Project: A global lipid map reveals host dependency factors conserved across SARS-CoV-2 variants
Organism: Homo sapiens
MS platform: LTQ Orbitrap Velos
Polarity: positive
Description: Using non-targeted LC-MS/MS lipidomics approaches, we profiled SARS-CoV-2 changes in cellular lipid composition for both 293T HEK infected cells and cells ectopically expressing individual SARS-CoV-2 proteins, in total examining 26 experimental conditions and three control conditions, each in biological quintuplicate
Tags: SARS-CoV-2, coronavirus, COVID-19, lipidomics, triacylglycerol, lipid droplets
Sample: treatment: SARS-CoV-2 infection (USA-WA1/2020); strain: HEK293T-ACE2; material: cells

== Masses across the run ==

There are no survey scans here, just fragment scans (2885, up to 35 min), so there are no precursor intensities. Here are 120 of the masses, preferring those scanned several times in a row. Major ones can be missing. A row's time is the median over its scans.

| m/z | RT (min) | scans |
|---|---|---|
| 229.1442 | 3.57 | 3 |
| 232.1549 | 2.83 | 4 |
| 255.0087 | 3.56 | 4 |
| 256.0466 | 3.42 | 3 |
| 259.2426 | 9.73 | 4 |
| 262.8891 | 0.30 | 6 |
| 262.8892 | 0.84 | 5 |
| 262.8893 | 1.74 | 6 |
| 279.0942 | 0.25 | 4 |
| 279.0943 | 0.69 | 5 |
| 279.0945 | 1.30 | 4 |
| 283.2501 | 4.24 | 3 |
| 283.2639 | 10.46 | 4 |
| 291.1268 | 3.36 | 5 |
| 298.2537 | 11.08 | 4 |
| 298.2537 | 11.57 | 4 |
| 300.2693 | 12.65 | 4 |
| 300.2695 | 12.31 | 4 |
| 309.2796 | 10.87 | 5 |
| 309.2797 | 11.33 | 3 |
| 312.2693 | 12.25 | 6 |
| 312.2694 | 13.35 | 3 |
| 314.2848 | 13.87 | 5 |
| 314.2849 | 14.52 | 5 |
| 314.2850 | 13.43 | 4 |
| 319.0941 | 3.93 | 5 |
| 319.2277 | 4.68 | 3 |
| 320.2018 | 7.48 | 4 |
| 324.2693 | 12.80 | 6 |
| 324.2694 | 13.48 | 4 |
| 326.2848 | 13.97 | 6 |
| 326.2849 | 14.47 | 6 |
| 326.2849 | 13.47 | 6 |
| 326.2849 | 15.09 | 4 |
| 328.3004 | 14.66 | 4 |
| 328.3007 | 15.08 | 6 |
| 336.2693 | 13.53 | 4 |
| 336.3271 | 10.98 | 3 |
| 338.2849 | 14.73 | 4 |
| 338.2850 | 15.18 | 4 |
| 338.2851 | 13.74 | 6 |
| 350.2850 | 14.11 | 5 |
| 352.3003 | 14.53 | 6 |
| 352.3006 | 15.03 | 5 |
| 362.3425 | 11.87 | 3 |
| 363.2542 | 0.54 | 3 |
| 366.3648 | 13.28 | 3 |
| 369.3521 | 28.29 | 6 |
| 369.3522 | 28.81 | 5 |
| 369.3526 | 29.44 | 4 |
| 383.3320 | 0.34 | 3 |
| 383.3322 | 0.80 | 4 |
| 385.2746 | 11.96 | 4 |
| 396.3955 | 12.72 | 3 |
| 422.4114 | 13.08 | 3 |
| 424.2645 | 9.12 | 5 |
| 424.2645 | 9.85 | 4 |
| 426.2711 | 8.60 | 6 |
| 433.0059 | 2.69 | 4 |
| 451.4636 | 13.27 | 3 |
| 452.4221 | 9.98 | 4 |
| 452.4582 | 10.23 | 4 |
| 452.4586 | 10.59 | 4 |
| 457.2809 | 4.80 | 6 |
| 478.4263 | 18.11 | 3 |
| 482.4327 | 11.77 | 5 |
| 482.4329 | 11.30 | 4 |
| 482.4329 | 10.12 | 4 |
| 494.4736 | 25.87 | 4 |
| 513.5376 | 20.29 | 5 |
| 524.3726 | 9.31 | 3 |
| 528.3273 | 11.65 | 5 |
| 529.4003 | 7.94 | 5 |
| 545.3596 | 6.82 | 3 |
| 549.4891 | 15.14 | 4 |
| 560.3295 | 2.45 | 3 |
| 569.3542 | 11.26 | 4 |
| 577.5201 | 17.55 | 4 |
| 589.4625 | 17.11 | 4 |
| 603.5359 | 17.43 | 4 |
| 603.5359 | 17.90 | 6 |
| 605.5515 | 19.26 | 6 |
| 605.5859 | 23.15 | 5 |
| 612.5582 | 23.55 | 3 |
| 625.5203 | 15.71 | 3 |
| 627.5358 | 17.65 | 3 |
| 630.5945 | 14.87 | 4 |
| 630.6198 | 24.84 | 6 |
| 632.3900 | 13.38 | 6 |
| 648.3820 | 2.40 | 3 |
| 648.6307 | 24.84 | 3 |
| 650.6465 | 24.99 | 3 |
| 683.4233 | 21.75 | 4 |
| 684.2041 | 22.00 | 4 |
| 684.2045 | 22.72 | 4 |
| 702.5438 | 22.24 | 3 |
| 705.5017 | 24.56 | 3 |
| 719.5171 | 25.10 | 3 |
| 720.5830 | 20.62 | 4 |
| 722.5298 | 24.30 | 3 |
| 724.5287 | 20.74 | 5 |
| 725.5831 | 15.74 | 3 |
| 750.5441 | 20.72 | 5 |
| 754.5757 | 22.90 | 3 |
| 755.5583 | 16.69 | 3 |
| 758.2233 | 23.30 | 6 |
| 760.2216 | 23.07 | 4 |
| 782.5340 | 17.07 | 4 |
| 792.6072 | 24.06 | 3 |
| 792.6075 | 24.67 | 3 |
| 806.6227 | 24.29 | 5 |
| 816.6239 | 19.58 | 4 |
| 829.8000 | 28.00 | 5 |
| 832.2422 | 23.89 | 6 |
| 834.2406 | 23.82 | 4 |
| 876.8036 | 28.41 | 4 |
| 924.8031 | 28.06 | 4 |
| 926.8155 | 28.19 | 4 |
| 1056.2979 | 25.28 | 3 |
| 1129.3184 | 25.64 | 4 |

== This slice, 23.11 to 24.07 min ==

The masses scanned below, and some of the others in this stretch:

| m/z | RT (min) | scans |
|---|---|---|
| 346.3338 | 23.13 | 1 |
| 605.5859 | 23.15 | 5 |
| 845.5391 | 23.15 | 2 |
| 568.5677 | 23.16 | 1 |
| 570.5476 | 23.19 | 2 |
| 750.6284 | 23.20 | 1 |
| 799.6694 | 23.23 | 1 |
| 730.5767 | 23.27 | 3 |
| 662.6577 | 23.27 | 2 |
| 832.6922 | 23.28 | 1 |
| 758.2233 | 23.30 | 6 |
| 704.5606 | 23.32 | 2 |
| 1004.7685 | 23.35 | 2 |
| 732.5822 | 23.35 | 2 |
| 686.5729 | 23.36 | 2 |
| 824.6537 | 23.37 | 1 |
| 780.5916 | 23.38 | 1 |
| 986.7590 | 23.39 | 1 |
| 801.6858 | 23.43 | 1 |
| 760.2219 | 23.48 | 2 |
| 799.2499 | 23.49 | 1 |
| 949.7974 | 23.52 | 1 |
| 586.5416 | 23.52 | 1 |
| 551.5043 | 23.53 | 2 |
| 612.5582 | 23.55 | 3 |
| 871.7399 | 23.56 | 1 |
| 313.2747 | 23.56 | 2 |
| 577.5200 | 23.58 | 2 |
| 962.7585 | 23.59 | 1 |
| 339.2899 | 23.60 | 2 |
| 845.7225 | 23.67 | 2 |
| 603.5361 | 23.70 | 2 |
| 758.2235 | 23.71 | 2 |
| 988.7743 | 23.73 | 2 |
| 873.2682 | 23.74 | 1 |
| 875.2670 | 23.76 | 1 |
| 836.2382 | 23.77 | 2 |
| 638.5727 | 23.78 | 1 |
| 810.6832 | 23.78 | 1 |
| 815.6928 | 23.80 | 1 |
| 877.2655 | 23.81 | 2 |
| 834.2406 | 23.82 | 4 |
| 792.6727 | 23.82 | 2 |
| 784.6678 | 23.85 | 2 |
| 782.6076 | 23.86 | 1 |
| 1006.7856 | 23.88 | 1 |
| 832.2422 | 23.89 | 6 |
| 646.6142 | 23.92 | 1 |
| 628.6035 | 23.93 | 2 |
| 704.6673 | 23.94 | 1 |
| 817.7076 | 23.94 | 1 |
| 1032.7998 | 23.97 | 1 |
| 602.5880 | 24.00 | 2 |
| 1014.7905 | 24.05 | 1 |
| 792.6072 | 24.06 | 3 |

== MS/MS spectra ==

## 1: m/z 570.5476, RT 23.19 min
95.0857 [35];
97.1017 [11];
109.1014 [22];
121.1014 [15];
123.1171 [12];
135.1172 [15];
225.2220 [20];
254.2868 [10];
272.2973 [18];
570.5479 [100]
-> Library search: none. Tentative formulas, best first: C35H72NO4+, score 0.48. Fragments with one fitting formula: 135.1172 C10H15+, 123.1171 C9H15+, 121.1014 C9H13+, 109.1014 C8H13+, 97.1017 C7H13+, 95.0857 C7H11+.

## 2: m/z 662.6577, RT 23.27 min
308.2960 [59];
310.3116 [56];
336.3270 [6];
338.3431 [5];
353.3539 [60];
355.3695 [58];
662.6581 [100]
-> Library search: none. Tentative formulas, best first: C42H84N3O2+, score 0.61. Assuming C42H84N3O2+: fragment formulas: 355.3695 C22H47N2O+, 353.3539 C22H45N2O+, 338.3431 C22H44NO+, 336.3270 C22H42NO+, 310.3116 C20H40NO+, 308.2960 C20H38NO+.

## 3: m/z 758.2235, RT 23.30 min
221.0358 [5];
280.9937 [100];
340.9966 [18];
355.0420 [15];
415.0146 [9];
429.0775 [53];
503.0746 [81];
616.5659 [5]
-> Likely siloxane background ion. A better scan would help confirm this.

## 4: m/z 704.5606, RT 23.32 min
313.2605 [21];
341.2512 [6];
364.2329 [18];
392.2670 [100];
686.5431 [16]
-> Ion formula C39H79NO7P+; adduct and structure open. A better scan would help confirm this.

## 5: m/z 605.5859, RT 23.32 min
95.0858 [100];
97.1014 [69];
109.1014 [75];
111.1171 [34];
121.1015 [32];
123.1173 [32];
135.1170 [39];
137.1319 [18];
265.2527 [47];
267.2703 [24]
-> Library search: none. Tentative formulas, best first: C40H77O3+, score 0.30. Fragments with one fitting formula: 135.1170 C10H15+, 123.1173 C9H15+, 121.1015 C9H13+, 111.1171 C8H15+, 109.1014 C8H13+, 97.1014 C7H13+, 95.0858 C7H11+.

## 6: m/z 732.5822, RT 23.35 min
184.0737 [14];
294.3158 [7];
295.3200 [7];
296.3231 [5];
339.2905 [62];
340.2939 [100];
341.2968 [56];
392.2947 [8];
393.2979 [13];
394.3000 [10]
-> Best ion formula, uncertain: C41H81NO7P+. The selected precursor is its M+2 isotope peak.

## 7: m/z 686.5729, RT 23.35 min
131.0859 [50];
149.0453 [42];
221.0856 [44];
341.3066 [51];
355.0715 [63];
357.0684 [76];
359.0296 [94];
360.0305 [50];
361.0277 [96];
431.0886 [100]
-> Ion formula C43H76NO5+; adduct and structure open.

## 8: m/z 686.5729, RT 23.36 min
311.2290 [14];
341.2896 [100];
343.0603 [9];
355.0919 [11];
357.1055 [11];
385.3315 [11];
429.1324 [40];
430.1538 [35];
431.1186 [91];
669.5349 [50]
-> Best ion formula, uncertain: C43H76NO5+. Much of the strong signal is not assigned to this ion.

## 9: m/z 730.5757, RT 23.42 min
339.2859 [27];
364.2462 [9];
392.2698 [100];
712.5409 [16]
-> Best ion formula, uncertain: C41H81NO7P+.
Assigned peaks:
  712.5409 C41H77O7P+•

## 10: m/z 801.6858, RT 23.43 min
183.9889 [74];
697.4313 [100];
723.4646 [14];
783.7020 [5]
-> Best ion formula, uncertain: C46H94N2O6P+. Much of the strong signal is not assigned to this ion.

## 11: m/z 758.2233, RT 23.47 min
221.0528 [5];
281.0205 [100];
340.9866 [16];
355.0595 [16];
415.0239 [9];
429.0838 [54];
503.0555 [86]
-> Likely siloxane background ion. A better scan would help confirm this.

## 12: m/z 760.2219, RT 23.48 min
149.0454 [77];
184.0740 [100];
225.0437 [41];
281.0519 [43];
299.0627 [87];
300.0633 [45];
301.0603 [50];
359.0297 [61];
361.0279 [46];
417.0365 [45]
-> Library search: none. No formula scored well. Fragments with one fitting formula: 149.0454 C5H9O5+.

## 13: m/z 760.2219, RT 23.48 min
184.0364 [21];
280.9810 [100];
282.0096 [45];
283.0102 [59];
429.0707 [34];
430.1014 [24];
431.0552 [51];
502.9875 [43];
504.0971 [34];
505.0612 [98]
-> Likely siloxane background ion. A better scan would help confirm this.

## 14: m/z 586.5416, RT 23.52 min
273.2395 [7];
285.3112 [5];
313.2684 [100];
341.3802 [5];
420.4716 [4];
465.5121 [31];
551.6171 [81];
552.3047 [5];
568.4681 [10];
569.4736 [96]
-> Best ion formula, uncertain: C35H72NO5+. Much of the strong signal is not assigned to this ion.

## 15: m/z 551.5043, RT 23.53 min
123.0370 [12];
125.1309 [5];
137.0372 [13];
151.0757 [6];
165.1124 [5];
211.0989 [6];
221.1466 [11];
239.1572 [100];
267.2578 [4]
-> Ion formula C35H67O4+; adduct and structure open. A better scan would help confirm this. Much of the strong signal is not assigned to this ion.

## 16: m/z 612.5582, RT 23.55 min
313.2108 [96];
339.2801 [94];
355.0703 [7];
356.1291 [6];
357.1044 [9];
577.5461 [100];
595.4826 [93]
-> Best ion formula, uncertain: C37H74NO5+.

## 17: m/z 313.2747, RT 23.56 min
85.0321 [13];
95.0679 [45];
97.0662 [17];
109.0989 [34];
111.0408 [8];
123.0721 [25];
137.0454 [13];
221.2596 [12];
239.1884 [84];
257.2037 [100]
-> Ion formula C19H37O3+; adduct and structure open. A better scan would help confirm this. Much of the strong signal is not assigned to this ion.

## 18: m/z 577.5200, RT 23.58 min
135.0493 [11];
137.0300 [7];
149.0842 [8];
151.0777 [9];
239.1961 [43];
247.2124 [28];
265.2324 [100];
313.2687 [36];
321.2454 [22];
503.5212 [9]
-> Best ion formula, uncertain: C37H69O4+. Much of the strong signal is not assigned to this ion.

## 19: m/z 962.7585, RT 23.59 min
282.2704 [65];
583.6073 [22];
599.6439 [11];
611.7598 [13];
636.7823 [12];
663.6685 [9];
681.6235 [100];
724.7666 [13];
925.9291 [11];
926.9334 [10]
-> Best ion formula, uncertain: C57H105NO8P+.

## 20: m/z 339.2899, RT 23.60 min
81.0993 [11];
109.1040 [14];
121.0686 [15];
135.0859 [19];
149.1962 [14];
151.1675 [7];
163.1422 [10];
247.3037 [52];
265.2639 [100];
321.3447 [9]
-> Ion formula C21H39O3+; adduct and structure open. A better scan would help confirm this. Much of the strong signal is not assigned to this ion.

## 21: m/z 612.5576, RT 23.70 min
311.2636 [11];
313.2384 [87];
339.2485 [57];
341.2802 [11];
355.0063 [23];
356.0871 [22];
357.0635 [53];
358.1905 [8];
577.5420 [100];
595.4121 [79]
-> Best ion formula, uncertain: C37H74NO5+. Much of the strong signal is not assigned to this ion.

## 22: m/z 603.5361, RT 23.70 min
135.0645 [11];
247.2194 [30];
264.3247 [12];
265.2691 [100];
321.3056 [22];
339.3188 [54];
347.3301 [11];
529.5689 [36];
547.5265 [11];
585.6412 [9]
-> Ion formula C39H71O4+; adduct and structure open. A better scan would help confirm this. Much of the strong signal is not assigned to this ion.

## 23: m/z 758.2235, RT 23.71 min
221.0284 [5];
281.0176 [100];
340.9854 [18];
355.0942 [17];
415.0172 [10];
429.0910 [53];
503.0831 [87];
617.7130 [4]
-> Likely siloxane background ion. A better scan would help confirm this.

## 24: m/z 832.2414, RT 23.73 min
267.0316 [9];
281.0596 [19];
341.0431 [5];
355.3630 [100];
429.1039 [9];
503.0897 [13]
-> Likely siloxane background ion. A better scan would help confirm this.

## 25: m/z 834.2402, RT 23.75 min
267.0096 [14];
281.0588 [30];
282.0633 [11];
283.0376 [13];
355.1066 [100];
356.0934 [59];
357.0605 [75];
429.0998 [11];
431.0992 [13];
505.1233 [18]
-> Likely siloxane background ion. A better scan would help confirm this.

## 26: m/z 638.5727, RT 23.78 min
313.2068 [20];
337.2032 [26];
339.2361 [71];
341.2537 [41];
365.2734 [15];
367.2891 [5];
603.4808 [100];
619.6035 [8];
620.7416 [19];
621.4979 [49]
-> Ion formula C39H76NO5+; adduct and structure open. A better scan would help confirm this. Much of the strong signal is not assigned to this ion.

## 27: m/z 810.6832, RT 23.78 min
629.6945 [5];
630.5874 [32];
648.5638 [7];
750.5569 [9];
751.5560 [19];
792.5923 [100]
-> Best ion formula, uncertain: C48H92NO8+. Much of the strong signal is not assigned to this ion.

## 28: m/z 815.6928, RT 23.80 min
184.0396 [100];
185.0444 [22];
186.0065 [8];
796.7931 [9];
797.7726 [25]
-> Likely the lipid SM 42:2;O2 (C47H93N2O6P, [M+H]+). The selected precursor is its M+2 isotope peak.

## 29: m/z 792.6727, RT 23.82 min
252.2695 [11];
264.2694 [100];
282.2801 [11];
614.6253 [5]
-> Likely the lipid HexCer 42:2;O2 (C48H91NO8, [M+H-H2O]+).
Assigned peaks:
  252.2695 C17H34N+
  264.2694 C18H34N+
  282.2801 C18H36NO+
  614.6253 C42H80NO+

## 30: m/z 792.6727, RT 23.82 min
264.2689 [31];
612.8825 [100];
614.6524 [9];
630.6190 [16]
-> Best ion formula, uncertain: C48H90NO7+. Much of the strong signal is not assigned to this ion.

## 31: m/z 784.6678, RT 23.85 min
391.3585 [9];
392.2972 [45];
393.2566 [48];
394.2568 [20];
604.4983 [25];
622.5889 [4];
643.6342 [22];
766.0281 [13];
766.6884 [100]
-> Best ion formula, uncertain: C46H90NO8+. A better scan would help confirm this. Much of the strong signal is not assigned to this ion.

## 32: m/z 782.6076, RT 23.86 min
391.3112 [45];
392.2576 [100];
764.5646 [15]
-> Best ion formula, uncertain: C45H85NO7P+.
Assigned peaks:
  392.2576 C19H39NO5P+

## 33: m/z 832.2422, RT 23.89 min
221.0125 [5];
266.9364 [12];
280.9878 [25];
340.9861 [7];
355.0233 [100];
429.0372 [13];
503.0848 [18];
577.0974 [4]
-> Likely siloxane background ion. A better scan would help confirm this.

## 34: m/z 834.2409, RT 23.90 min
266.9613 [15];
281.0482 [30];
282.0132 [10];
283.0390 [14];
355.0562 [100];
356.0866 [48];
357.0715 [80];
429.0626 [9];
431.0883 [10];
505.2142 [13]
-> Likely siloxane background ion. A better scan would help confirm this.

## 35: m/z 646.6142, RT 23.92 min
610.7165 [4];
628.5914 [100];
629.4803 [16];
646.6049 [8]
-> Best ion formula, uncertain: C42H80NO3+. A better scan would help confirm this. Much of the strong signal is not assigned to this ion.

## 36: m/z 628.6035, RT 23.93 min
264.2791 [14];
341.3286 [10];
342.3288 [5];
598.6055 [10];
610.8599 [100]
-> Ion formula C42H78NO2+; adduct and structure open. A better scan would help confirm this. Much of the strong signal is not assigned to this ion.

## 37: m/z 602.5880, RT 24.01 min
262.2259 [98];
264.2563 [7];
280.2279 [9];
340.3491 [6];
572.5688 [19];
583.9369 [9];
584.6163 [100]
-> Ion formula C40H76NO2+; adduct and structure open. A better scan would help confirm this. Much of the strong signal is not assigned to this ion.

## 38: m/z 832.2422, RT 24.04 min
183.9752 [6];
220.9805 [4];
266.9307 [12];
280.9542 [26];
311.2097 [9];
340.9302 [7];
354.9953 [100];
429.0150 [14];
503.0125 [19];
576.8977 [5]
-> Likely siloxane background ion. A better scan would help confirm this.

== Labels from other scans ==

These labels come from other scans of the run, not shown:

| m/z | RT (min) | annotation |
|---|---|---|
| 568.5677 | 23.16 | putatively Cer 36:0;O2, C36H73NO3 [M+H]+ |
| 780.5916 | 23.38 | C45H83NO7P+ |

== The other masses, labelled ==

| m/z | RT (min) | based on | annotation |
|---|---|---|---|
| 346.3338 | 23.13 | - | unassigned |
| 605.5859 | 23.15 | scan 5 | unassigned |
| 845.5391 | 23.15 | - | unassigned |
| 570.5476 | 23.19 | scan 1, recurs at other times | unassigned (perhaps background, or a peak's tail) |
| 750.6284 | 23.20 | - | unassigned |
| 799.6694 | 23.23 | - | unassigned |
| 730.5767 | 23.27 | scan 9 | tentatively C41H81NO7P+ |
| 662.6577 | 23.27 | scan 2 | unassigned |
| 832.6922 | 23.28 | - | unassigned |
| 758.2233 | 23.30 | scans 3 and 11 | probably a siloxane background ion |
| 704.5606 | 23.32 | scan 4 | probably C39H79NO7P+ |
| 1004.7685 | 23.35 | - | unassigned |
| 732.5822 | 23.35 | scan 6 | perhaps an isotope peak of C41H81NO7P+ |
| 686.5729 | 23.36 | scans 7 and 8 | probably C43H76NO5+ |
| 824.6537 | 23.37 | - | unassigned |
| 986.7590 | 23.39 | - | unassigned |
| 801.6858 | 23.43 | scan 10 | tentatively C46H94N2O6P+ (the spectrum may be mixed) |
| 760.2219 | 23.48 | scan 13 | probably a siloxane background ion |
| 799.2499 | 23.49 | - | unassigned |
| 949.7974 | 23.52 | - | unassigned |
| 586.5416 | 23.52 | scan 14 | tentatively C35H72NO5+ (the spectrum may be mixed) |
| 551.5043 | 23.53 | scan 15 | probably C35H67O4+ (the spectrum may be mixed) |
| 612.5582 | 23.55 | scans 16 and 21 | tentatively C37H74NO5+ |
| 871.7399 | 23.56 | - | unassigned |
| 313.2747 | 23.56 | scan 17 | probably C19H37O3+ (the spectrum may be mixed) |
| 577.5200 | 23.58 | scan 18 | tentatively C37H69O4+ (the spectrum may be mixed) |
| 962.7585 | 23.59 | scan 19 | tentatively C57H105NO8P+ |
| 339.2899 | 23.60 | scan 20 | probably C21H39O3+ (the spectrum may be mixed) |
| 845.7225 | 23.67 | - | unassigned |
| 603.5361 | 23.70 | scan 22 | probably C39H71O4+ (the spectrum may be mixed) |
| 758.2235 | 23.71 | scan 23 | probably a siloxane background ion |
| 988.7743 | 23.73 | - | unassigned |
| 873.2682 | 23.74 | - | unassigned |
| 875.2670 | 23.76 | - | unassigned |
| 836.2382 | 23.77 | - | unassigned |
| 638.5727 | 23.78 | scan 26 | probably C39H76NO5+ (the spectrum may be mixed) |
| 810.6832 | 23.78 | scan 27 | tentatively C48H92NO8+ (the spectrum may be mixed) |
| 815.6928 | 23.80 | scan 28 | perhaps an isotope peak of C47H94N2O6P+ |
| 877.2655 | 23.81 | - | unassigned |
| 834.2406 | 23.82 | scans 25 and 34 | probably a siloxane background ion |
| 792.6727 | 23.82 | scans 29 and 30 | likely HexCer 42:2;O2, C48H91NO8 [M+H-H2O]+ |
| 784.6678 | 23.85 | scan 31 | tentatively C46H90NO8+ (the spectrum may be mixed) |
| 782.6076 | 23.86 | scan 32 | tentatively C45H85NO7P+ |
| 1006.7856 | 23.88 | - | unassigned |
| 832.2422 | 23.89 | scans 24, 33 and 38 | probably a siloxane background ion |
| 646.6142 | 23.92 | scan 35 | tentatively C42H80NO3+ (the spectrum may be mixed) |
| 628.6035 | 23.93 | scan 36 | probably C42H78NO2+ (the spectrum may be mixed) |
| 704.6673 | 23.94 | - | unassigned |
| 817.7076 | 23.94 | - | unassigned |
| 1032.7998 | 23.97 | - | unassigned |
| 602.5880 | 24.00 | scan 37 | probably C40H76NO2+ (the spectrum may be mixed) |
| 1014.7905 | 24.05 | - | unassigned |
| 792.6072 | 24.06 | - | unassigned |